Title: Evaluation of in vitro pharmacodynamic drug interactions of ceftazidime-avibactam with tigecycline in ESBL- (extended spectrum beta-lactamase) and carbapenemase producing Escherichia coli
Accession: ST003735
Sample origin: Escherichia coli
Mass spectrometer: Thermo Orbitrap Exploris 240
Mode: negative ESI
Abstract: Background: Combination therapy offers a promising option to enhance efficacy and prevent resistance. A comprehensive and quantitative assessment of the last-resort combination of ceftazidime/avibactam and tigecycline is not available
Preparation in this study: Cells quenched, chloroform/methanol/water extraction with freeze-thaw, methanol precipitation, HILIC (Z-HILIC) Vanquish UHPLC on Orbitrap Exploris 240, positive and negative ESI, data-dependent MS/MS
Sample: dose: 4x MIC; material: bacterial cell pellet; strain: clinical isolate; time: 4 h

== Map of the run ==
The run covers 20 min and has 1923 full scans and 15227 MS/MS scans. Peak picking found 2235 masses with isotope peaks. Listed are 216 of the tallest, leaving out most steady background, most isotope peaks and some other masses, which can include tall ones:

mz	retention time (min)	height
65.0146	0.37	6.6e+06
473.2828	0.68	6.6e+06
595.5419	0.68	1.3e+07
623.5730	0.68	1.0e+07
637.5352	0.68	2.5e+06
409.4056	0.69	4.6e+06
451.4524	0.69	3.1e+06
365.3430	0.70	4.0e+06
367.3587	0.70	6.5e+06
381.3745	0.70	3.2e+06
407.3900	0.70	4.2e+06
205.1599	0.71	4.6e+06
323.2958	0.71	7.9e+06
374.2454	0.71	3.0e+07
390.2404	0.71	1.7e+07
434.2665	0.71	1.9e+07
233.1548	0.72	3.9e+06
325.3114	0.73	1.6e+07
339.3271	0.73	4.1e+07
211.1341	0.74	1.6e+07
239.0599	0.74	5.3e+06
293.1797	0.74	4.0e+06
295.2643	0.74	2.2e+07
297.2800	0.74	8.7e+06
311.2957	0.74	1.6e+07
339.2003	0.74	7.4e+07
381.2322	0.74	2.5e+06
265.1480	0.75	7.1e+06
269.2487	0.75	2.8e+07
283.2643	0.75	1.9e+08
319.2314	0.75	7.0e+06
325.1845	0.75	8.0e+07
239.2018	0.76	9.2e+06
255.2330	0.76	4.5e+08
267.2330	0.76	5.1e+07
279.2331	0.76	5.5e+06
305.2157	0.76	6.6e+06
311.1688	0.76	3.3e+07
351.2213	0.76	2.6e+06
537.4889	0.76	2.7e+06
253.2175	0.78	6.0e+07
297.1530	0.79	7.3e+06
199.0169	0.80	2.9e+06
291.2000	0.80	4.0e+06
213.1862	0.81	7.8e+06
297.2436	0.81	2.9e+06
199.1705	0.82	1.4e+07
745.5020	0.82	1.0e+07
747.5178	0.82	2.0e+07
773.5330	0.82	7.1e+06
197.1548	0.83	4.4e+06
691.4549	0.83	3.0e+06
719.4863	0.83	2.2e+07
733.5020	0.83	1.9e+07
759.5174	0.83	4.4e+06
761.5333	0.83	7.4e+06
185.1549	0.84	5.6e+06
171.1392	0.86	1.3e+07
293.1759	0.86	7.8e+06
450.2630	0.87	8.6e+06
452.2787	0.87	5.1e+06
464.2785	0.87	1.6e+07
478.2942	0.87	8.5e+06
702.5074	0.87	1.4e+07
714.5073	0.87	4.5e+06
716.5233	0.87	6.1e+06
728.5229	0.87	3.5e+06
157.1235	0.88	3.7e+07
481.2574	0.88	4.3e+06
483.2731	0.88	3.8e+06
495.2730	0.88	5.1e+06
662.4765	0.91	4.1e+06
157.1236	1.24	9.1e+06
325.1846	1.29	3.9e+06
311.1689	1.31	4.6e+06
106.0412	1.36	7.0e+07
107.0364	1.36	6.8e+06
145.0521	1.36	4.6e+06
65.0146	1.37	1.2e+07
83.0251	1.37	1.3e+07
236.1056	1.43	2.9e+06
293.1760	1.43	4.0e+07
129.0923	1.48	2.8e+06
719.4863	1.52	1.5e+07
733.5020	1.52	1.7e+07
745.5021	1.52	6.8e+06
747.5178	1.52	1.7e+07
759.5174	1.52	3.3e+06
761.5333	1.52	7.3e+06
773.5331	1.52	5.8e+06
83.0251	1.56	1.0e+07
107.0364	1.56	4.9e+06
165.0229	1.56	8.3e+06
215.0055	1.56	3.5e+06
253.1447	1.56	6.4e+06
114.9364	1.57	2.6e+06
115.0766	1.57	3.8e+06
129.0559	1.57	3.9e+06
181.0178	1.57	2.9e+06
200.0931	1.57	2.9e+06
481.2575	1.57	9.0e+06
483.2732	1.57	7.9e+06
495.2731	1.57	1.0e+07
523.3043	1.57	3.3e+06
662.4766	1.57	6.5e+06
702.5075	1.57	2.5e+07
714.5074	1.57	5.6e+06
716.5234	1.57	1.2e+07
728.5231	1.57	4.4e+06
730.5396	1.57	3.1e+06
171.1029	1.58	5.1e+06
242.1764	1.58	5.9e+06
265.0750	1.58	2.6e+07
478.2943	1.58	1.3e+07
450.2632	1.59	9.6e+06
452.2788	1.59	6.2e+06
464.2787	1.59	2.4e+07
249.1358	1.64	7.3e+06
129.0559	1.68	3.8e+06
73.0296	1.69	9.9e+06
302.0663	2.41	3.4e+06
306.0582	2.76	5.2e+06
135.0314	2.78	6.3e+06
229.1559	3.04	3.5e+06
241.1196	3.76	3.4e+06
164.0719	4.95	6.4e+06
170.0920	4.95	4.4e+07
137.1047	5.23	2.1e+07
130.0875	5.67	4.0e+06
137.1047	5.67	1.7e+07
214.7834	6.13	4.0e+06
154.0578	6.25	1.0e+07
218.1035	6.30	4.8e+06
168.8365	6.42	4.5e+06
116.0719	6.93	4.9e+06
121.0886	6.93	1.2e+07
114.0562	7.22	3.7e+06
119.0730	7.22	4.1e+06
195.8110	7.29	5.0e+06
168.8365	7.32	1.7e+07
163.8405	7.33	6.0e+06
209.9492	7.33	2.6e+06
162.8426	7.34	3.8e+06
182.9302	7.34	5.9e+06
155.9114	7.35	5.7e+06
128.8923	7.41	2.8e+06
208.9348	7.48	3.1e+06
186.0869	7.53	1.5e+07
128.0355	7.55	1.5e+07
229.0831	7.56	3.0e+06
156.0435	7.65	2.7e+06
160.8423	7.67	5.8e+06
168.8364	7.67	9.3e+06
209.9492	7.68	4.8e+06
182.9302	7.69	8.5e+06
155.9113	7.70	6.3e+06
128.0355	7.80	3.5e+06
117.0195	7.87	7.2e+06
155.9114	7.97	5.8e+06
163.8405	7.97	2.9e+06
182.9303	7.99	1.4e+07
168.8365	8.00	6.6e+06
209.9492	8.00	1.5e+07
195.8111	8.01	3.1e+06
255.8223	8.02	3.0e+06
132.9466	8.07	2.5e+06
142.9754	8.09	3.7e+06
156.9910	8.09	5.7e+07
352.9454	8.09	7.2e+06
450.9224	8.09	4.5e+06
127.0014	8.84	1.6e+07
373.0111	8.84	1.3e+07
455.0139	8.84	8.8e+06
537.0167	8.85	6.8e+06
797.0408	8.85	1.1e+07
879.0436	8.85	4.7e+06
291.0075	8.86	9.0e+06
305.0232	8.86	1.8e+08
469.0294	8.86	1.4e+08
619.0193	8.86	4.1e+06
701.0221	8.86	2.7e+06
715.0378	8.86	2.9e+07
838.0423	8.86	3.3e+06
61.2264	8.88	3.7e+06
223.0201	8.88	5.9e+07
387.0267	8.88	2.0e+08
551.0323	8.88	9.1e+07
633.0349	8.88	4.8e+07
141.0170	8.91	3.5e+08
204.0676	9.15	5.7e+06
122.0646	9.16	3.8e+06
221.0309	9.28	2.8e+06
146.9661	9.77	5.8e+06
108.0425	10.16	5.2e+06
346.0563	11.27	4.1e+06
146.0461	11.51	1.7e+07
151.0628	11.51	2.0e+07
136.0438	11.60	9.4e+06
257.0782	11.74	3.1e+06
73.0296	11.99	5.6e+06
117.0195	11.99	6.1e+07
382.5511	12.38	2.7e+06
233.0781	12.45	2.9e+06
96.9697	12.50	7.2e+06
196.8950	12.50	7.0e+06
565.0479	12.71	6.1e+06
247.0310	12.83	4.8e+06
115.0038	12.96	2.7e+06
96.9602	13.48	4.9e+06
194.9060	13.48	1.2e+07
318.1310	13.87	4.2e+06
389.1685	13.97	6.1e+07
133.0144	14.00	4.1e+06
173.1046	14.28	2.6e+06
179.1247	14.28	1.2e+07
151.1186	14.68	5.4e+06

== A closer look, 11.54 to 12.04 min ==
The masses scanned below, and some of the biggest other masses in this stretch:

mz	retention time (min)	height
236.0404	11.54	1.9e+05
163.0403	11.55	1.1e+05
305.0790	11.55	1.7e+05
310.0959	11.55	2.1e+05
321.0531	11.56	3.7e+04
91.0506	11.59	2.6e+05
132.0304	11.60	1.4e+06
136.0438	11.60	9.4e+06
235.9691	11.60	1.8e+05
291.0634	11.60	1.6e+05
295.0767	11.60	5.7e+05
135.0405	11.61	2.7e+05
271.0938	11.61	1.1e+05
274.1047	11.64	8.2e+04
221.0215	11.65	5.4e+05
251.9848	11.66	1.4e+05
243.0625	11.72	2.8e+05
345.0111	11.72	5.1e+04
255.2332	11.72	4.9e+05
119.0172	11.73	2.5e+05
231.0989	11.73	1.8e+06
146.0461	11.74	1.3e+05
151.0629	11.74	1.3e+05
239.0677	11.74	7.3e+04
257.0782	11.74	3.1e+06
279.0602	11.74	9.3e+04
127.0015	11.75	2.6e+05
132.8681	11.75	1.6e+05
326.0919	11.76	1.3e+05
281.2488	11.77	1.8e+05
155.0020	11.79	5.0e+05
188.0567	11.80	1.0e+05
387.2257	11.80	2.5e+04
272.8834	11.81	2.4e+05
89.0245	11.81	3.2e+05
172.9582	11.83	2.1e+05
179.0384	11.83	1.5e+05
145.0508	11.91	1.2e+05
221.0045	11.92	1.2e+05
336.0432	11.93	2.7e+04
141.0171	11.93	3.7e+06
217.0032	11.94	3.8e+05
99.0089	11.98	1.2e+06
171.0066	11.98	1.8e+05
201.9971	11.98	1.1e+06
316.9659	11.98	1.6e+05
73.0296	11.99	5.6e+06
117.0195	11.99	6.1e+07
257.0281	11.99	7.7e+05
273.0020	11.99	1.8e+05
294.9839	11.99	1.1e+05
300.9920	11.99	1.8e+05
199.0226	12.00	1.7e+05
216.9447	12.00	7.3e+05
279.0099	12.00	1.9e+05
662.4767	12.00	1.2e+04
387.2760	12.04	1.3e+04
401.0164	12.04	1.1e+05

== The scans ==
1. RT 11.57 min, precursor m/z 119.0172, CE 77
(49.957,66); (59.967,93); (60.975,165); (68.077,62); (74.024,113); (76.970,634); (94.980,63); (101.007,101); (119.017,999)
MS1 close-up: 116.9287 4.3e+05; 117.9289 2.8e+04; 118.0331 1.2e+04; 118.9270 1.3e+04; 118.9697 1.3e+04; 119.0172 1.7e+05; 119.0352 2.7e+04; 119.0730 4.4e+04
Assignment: Ion formula probably C4H7O2S-. Confidence 0.51. Likely class: Sulfonyls.
Peak formulas, by exact mass:
- 119.017 precursor
- 101.007 C4H5OS- (H2O lost)
- 76.970 CHO2S- (C3H6 lost)
- 60.975 CHOS- (C3H6O lost)

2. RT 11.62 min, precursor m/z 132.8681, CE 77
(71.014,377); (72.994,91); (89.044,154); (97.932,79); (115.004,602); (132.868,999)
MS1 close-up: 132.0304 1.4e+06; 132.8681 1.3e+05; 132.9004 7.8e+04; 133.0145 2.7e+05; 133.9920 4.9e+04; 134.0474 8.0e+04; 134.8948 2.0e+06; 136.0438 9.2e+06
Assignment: No formula scored well. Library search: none. The spectrum may be mixed.

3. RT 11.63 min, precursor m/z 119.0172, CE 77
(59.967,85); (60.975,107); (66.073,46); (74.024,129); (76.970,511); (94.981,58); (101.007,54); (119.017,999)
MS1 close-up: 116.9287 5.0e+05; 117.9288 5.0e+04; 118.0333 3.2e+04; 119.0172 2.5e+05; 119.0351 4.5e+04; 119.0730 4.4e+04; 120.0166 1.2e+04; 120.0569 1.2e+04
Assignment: Ion formula probably C4H7O2S-. Confidence 0.51. Likely class: Sulfonyls.
Peak formulas, by exact mass:
- 119.017 precursor
- 101.007 C4H5OS- (H2O lost)
- 76.970 CHO2S- (C3H6 lost)
- 60.975 CHOS- (C3H6O lost)

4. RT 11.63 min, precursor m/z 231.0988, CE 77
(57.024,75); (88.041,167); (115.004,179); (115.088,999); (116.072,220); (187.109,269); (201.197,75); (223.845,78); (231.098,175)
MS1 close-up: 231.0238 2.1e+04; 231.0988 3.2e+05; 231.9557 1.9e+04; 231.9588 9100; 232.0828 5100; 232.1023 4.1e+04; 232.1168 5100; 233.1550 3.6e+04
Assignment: [M-H]- of C9H16N2O5; a weak lead is H-val-asp-oh, CC(C)C(N)C(=O)NC(CC(=O)O)C(=O)O or something close to it. Confidence 0.63. Likely class: Carboxylic acids and derivatives.
Peak formulas, by exact mass:
- 231.098 precursor
- 187.109 C8H15N2O3- (CO2 lost)
- 116.072 C5H10NO2- (C4H5NO3 lost)
- 115.088 C5H11N2O- (C4H4O4 lost)
- 115.004 C4H3O4- (C5H12N2O lost)
- 88.041 C3H6NO2- (C6H9NO3 lost)

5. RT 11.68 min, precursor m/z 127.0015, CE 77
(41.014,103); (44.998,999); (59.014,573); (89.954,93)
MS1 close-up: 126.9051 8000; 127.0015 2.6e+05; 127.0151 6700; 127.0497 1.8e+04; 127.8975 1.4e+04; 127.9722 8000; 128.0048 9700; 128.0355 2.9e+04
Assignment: Reads as salt cluster ion (C3H4O4Na-). Confidence 0.96.

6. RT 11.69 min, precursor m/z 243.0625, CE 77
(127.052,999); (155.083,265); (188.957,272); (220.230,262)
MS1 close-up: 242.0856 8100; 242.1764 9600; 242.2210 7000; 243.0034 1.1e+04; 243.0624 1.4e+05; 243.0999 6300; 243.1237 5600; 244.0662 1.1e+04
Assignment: Likely formula C9H12N2O6 ([M-H]-, ion C9H11N2O6-). Confidence 0.71. Likely class: Carboxylic acids and derivatives.
Chance of each structure for C9H12N2O6 [M-H]-:
- PyroGlu-Asp, O=C(O)CC(NC(=O)C1CCC(=O)N1)C(=O)O (41%)
- CC1NC(=O)C(CC(C(=O)O)C(=O)O)NC1=O (7%)
- not listed (52%)
Peak formulas, by exact mass:
- 155.083 C7H11N2O2- (C2O4 lost)
- 127.052 C5H7N2O2- (C4H4O4 lost)

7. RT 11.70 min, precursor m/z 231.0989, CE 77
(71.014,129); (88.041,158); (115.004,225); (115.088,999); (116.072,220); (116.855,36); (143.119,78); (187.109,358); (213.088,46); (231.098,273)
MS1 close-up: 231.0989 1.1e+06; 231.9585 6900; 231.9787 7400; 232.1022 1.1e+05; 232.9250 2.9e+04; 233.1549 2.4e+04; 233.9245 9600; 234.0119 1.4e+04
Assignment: Ion formula C9H15N2O5-; adduct and structure open. Confidence 1.00. Likely class: Carboxylic acids and derivatives.
Peak formulas, by exact mass:
- 231.098 precursor
- 213.088 C9H13N2O4- (H2O lost)
- 187.109 C8H15N2O3- (CO2 lost)
- 143.119 C7H15N2O- (C2O4 lost)
- 116.072 C5H10NO2- (C4H5NO3 lost)
- 115.088 C5H11N2O- (C4H4O4 lost)
- 115.004 C4H3O4- (C5H12N2O lost)
- 88.041 C3H6NO2- (C6H9NO3 lost)
- 71.014 C3H3O2- (C6H12N2O3 lost)

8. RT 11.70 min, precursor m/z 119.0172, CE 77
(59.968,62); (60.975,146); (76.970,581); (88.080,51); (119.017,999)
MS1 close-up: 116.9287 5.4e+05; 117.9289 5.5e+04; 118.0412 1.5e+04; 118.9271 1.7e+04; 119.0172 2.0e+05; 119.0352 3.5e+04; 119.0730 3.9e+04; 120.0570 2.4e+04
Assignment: Ion formula probably C4H7O2S-. Confidence 0.51. Likely class: Sulfonyls.
Peak formulas, by exact mass:
- 119.017 precursor
- 76.970 CHO2S- (C3H6 lost)
- 60.975 CHOS- (C3H6O lost)

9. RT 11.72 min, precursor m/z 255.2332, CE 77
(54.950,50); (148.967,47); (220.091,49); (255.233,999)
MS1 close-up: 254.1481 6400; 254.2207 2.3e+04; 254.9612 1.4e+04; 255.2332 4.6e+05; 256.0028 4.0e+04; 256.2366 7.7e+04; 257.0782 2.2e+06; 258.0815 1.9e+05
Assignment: Ion formula C16H31O2-; adduct and structure open.

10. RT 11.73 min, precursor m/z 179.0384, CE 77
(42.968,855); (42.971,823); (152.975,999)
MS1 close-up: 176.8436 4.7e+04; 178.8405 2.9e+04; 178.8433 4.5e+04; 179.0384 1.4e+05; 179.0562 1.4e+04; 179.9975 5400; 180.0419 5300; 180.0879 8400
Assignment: Ion formula probably C6H11O4S-. This ion alone may not settle the call. Some main peaks are unassigned, so the spectrum may be mixed.

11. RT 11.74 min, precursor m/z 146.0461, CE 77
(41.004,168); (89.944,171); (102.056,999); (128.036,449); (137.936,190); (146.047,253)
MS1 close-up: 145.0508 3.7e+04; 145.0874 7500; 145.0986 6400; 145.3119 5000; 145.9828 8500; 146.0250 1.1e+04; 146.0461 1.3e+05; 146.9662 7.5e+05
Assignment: Tentatively glutamic acid, NC(CCC(=O)O)C(=O)O (C5H9NO4, [M-H]-). Confidence 0.60. Likely class: Carboxylic acids and derivatives.
Chance of each structure for C5H9NO4 [M-H]-:
- glutamic acid, NC(CCC(=O)O)C(=O)O (60%)
- threo-beta-Methylaspartic acid, CC(C(=O)O)C(N)C(=O)O (5%)
- 3-Aminopentanedioic acid, NC(CC(=O)O)CC(=O)O (4%)
- not listed (31%)
Peak formulas, by exact mass:
- 146.047 precursor
- 128.036 C5H6NO3- (H2O lost)
- 102.056 C4H8NO2- (CO2 lost)
- 41.004 C2HO- (C3H7NO3 lost)

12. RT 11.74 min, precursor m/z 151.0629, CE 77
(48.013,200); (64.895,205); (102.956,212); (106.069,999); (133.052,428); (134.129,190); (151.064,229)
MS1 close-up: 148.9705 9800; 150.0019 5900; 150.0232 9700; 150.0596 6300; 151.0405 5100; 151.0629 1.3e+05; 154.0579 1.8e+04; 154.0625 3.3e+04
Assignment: Ion formula probably C6H7N4O-. This scan alone may not settle the call. Some main peaks are unassigned, so the spectrum may be mixed.

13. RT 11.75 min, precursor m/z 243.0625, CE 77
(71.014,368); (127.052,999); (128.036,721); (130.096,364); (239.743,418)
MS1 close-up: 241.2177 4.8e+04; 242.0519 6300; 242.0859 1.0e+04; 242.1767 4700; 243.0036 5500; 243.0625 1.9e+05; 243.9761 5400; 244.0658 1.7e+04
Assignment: Ion formula C9H11N2O6-; adduct and structure open. Confidence 0.98. Likely class: Carboxylic acids and derivatives.
Chance of each structure for C9H12N2O6 [M-H]-:
- PyroGlu-Asp, O=C(O)CC(NC(=O)C1CCC(=O)N1)C(=O)O (28%)
- O=C1CCN(C2OC(CO)C(=O)C2O)C(=O)N1 (in silico) (4%)
- CC1NC(=O)COC(=O)COC(=O)CNC1=O (in silico) (3%)
- not listed (65%)
Peak formulas, by exact mass:
- 128.036 C5H6NO3- (C4H5NO3 lost)
- 127.052 C5H7N2O2- (C4H4O4 lost)
- 71.014 C3H3O2- (C6H8N2O4 lost)

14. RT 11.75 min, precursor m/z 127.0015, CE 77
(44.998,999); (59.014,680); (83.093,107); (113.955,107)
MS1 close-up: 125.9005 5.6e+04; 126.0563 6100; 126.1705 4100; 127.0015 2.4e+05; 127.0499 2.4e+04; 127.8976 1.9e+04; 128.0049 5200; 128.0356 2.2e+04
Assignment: Reads as salt cluster ion (C3H4O4Na-). This scan alone may not settle the call. Confidence 0.95.

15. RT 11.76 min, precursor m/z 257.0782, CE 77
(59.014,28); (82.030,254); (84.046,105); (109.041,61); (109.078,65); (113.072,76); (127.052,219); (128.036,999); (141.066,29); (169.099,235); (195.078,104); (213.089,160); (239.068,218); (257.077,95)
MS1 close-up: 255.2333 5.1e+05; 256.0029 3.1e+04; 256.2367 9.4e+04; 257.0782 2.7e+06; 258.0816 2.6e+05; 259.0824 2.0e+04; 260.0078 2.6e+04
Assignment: Elutes with scan 13, and together they fit one molecule, C8H10N2O4, as [M+HCOO]- there and [M+CH3COO]- here. The ion is then C10H13N2O6-.
Peak formulas, by exact mass:
- 257.077 precursor
- 239.068 C10H11N2O5- (H2O lost)
- 213.089 C9H13N2O4- (CO2 lost)
- 195.078 C9H11N2O3- (CH2O3 lost)
- 169.099 C8H13N2O2- (C2O4 lost)
- 128.036 C5H6NO3- (C5H7NO3 lost)
- 127.052 C5H7N2O2- (C5H6O4 lost)
- 113.072 C5H9N2O- (C5H4O5 lost)
- 109.078 C6H9N2- (C4H4O6 lost)
- 109.041 C5H5N2O- (C5H8O5 lost)
- 84.046 C4H6NO- (C6H7NO5 lost)
- 82.030 C4H4NO- (C6H9NO5 lost)

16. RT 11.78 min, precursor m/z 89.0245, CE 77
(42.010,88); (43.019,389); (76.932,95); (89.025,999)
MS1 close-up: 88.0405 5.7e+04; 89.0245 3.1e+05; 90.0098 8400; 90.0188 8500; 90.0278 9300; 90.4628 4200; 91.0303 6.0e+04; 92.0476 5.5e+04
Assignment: Ion formula C3H5O3-; adduct and structure open. Confidence 1.00.
Peak formulas, by exact mass:
- 89.025 precursor
- 43.019 C2H3O- (CH2O2 lost)

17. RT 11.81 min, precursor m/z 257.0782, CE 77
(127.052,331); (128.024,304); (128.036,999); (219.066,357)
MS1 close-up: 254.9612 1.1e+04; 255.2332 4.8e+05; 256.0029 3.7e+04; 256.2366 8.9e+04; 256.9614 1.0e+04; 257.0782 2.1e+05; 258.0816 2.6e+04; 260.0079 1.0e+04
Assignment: Elutes with scan 13, and together they fit one molecule, C8H10N2O4, as [M+HCOO]- there and [M+CH3COO]- here. The ion is then C10H13N2O6-.
Peak formulas, by exact mass:
- 128.036 C5H6NO3- (C5H7NO3 lost)
- 128.024 C4H4N2O3-•
- 127.052 C5H7N2O2- (C5H6O4 lost)

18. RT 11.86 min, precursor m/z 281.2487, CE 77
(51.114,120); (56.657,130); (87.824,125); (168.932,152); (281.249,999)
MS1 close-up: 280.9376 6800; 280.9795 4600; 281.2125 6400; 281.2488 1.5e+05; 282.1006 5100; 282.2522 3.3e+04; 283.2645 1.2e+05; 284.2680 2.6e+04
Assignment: Ion formula C18H33O2-; adduct and structure open. This scan alone may not settle the call.

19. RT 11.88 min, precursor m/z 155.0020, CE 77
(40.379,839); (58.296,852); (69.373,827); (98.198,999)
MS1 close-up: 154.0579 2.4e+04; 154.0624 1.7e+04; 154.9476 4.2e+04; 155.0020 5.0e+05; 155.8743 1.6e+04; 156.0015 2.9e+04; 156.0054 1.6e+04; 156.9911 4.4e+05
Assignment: Ion formula probably C3H7O5S-. This scan alone may not settle the call. Some main peaks are unassigned, so the spectrum may be mixed.

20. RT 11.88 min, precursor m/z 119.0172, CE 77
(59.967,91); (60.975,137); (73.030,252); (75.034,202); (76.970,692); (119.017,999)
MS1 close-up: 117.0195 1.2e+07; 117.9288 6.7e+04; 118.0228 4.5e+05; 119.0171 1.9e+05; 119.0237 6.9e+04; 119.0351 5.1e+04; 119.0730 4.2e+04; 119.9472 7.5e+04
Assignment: Losses from the precursor: C3H6 to 76.970. Ranked ion formulas (unconfirmed): C4H7O2S-, score 0.69. If right, neutral C4H8O2S, [M-H]-. If C4H7O2S-: fragment formulas: 76.970 CHO2S-, 73.030 C3H5O2-, 60.975 CHOS-. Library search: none. The spectrum may be mixed.

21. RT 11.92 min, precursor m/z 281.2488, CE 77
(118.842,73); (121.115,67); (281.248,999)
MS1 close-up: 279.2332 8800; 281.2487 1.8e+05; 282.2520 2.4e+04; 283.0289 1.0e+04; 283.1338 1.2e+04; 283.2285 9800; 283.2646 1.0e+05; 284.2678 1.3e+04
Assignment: Ion formula C18H33O2-; adduct and structure open. This scan alone may not settle the call.

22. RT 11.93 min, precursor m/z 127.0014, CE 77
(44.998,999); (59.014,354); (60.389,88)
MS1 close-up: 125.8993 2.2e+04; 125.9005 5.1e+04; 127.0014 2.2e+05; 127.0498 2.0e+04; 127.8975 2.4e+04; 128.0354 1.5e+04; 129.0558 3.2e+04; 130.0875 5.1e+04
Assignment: Reads as salt cluster ion (C3H4O4Na-). Confidence 0.97.

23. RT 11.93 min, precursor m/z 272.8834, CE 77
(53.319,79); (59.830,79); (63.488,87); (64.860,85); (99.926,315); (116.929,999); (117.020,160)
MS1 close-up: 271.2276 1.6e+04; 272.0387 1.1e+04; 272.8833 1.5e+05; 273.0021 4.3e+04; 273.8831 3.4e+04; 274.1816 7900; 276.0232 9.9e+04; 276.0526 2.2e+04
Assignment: Reads as inorganic or metal-containing ion. This scan alone may not settle the call. Confidence 0.78.

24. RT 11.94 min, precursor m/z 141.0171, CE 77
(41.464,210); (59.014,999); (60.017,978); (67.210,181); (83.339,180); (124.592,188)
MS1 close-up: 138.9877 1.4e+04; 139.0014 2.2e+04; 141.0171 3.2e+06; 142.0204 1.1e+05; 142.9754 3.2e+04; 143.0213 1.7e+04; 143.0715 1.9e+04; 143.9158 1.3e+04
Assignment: Ion formula probably C4H6NaO4-. This ion alone may not settle the call. Some main peaks are unassigned, so the spectrum may be mixed.

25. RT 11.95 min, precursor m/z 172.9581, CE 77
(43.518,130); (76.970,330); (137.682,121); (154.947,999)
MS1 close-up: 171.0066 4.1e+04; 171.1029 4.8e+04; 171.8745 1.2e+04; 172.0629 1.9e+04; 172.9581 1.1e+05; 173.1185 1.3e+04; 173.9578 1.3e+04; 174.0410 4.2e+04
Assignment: Ion formula C2H5O5S2-; adduct and structure open. This scan alone may not settle the call. Confidence 0.93.
Peak formulas, by exact mass:
- 154.947 C2H3O4S2- (H2O lost)
- 76.970 CHO2S- (CH4O3S lost)

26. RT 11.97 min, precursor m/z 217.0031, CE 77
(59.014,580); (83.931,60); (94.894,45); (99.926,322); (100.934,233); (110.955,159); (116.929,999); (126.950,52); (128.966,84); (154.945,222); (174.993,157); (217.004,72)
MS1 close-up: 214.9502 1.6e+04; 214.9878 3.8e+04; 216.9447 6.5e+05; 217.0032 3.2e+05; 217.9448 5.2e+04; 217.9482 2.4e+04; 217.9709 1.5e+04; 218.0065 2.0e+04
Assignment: No formula scored well. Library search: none. The spectrum may be mixed.

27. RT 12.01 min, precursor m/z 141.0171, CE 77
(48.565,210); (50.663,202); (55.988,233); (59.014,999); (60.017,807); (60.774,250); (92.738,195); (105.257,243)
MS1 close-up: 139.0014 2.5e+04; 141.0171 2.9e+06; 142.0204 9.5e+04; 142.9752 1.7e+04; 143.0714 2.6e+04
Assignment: Ion formula probably C4H6NaO4-. This ion alone may not settle the call. Some main peaks are unassigned, so the spectrum may be mixed.

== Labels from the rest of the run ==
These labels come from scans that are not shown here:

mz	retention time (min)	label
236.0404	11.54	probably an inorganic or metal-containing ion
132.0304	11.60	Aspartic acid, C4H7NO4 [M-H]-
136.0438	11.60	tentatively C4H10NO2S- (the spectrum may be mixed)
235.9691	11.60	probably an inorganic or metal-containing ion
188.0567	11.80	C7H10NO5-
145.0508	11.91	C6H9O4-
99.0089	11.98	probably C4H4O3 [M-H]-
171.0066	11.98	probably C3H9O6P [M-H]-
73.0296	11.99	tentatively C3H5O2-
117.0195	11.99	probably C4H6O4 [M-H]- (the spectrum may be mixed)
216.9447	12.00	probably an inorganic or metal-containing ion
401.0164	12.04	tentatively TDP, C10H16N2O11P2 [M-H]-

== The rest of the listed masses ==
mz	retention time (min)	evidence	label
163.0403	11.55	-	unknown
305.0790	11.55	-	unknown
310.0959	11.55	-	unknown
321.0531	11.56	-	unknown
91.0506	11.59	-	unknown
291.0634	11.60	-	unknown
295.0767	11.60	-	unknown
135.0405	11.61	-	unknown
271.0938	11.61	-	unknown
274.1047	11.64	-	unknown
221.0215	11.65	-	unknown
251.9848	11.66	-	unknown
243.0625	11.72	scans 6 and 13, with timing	probably [M+HCOO]- of the molecule that gives 257.0782 (C8H10N2O4)
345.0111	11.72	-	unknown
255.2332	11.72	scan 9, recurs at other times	probably C16H31O2- (perhaps background, or a peak's tail)
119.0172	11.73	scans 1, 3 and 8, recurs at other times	tentatively C4H7O2S- (perhaps background, or a peak's tail)
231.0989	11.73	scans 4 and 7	tentatively H-val-asp-oh or an isomer, C9H16N2O5 [M-H]-
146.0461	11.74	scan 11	tentatively glutamic acid, C5H9NO4 [M-H]-
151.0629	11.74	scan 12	tentatively C6H7N4O- (the spectrum may be mixed)
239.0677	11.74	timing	probably an in-source fragment of the molecule that gives 257.0782 (C8H10N2O4)
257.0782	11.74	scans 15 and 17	C10H13N2O6-, which with 243.0625, 279.0602 and 239.0677 fits [M+CH3COO]- of C8H10N2O4
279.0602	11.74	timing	probably [M-H+CH3COONa]- of the molecule that gives 257.0782 (C8H10N2O4)
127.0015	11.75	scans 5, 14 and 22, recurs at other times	probably a salt cluster ion (perhaps background, or a peak's tail)
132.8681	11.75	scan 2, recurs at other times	unknown (perhaps background, or a peak's tail)
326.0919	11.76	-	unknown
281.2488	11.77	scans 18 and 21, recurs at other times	probably C18H33O2- (perhaps background, or a peak's tail)
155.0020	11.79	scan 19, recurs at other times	tentatively C3H7O5S- (the spectrum may be mixed) (perhaps background, or a peak's tail)
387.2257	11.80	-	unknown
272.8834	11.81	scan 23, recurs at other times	probably an inorganic or metal-containing ion (perhaps background, or a peak's tail)
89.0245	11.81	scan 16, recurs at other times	C3H5O3- (perhaps background, or a peak's tail)
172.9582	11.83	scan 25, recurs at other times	probably C2H5O5S2- (perhaps background, or a peak's tail)
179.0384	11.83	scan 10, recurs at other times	tentatively C6H11O4S- (the spectrum may be mixed) (perhaps background, or a peak's tail)
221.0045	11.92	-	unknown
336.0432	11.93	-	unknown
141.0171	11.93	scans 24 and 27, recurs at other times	tentatively C4H6NaO4- (the spectrum may be mixed) (perhaps background, or a peak's tail)
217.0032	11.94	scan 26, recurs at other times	unknown (perhaps background, or a peak's tail)
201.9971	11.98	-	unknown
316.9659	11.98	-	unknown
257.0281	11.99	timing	probably [2M+Na-2H]- of the molecule that gives 117.0195 (C4H6O4)
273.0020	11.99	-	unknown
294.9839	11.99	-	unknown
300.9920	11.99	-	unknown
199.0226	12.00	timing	probably [M-H+CH3COONa]- of the molecule that gives 117.0195 (C4H6O4)
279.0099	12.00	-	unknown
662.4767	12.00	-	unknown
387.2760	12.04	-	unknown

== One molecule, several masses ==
- At 11.74 min, 4 masses probably come from one molecule, C8H10N2O4: 257.0782 [M+CH3COO]-, 243.0625 [M+HCOO]-, 279.0602 [M-H+CH3COONa]- and 239.0677 fragment.
- At 11.99 min, 3 masses probably come from one molecule, C4H6O4: 117.0195 [M-H]-, 199.0226 [M-H+CH3COONa]- and 257.0281 [2M+Na-2H]-.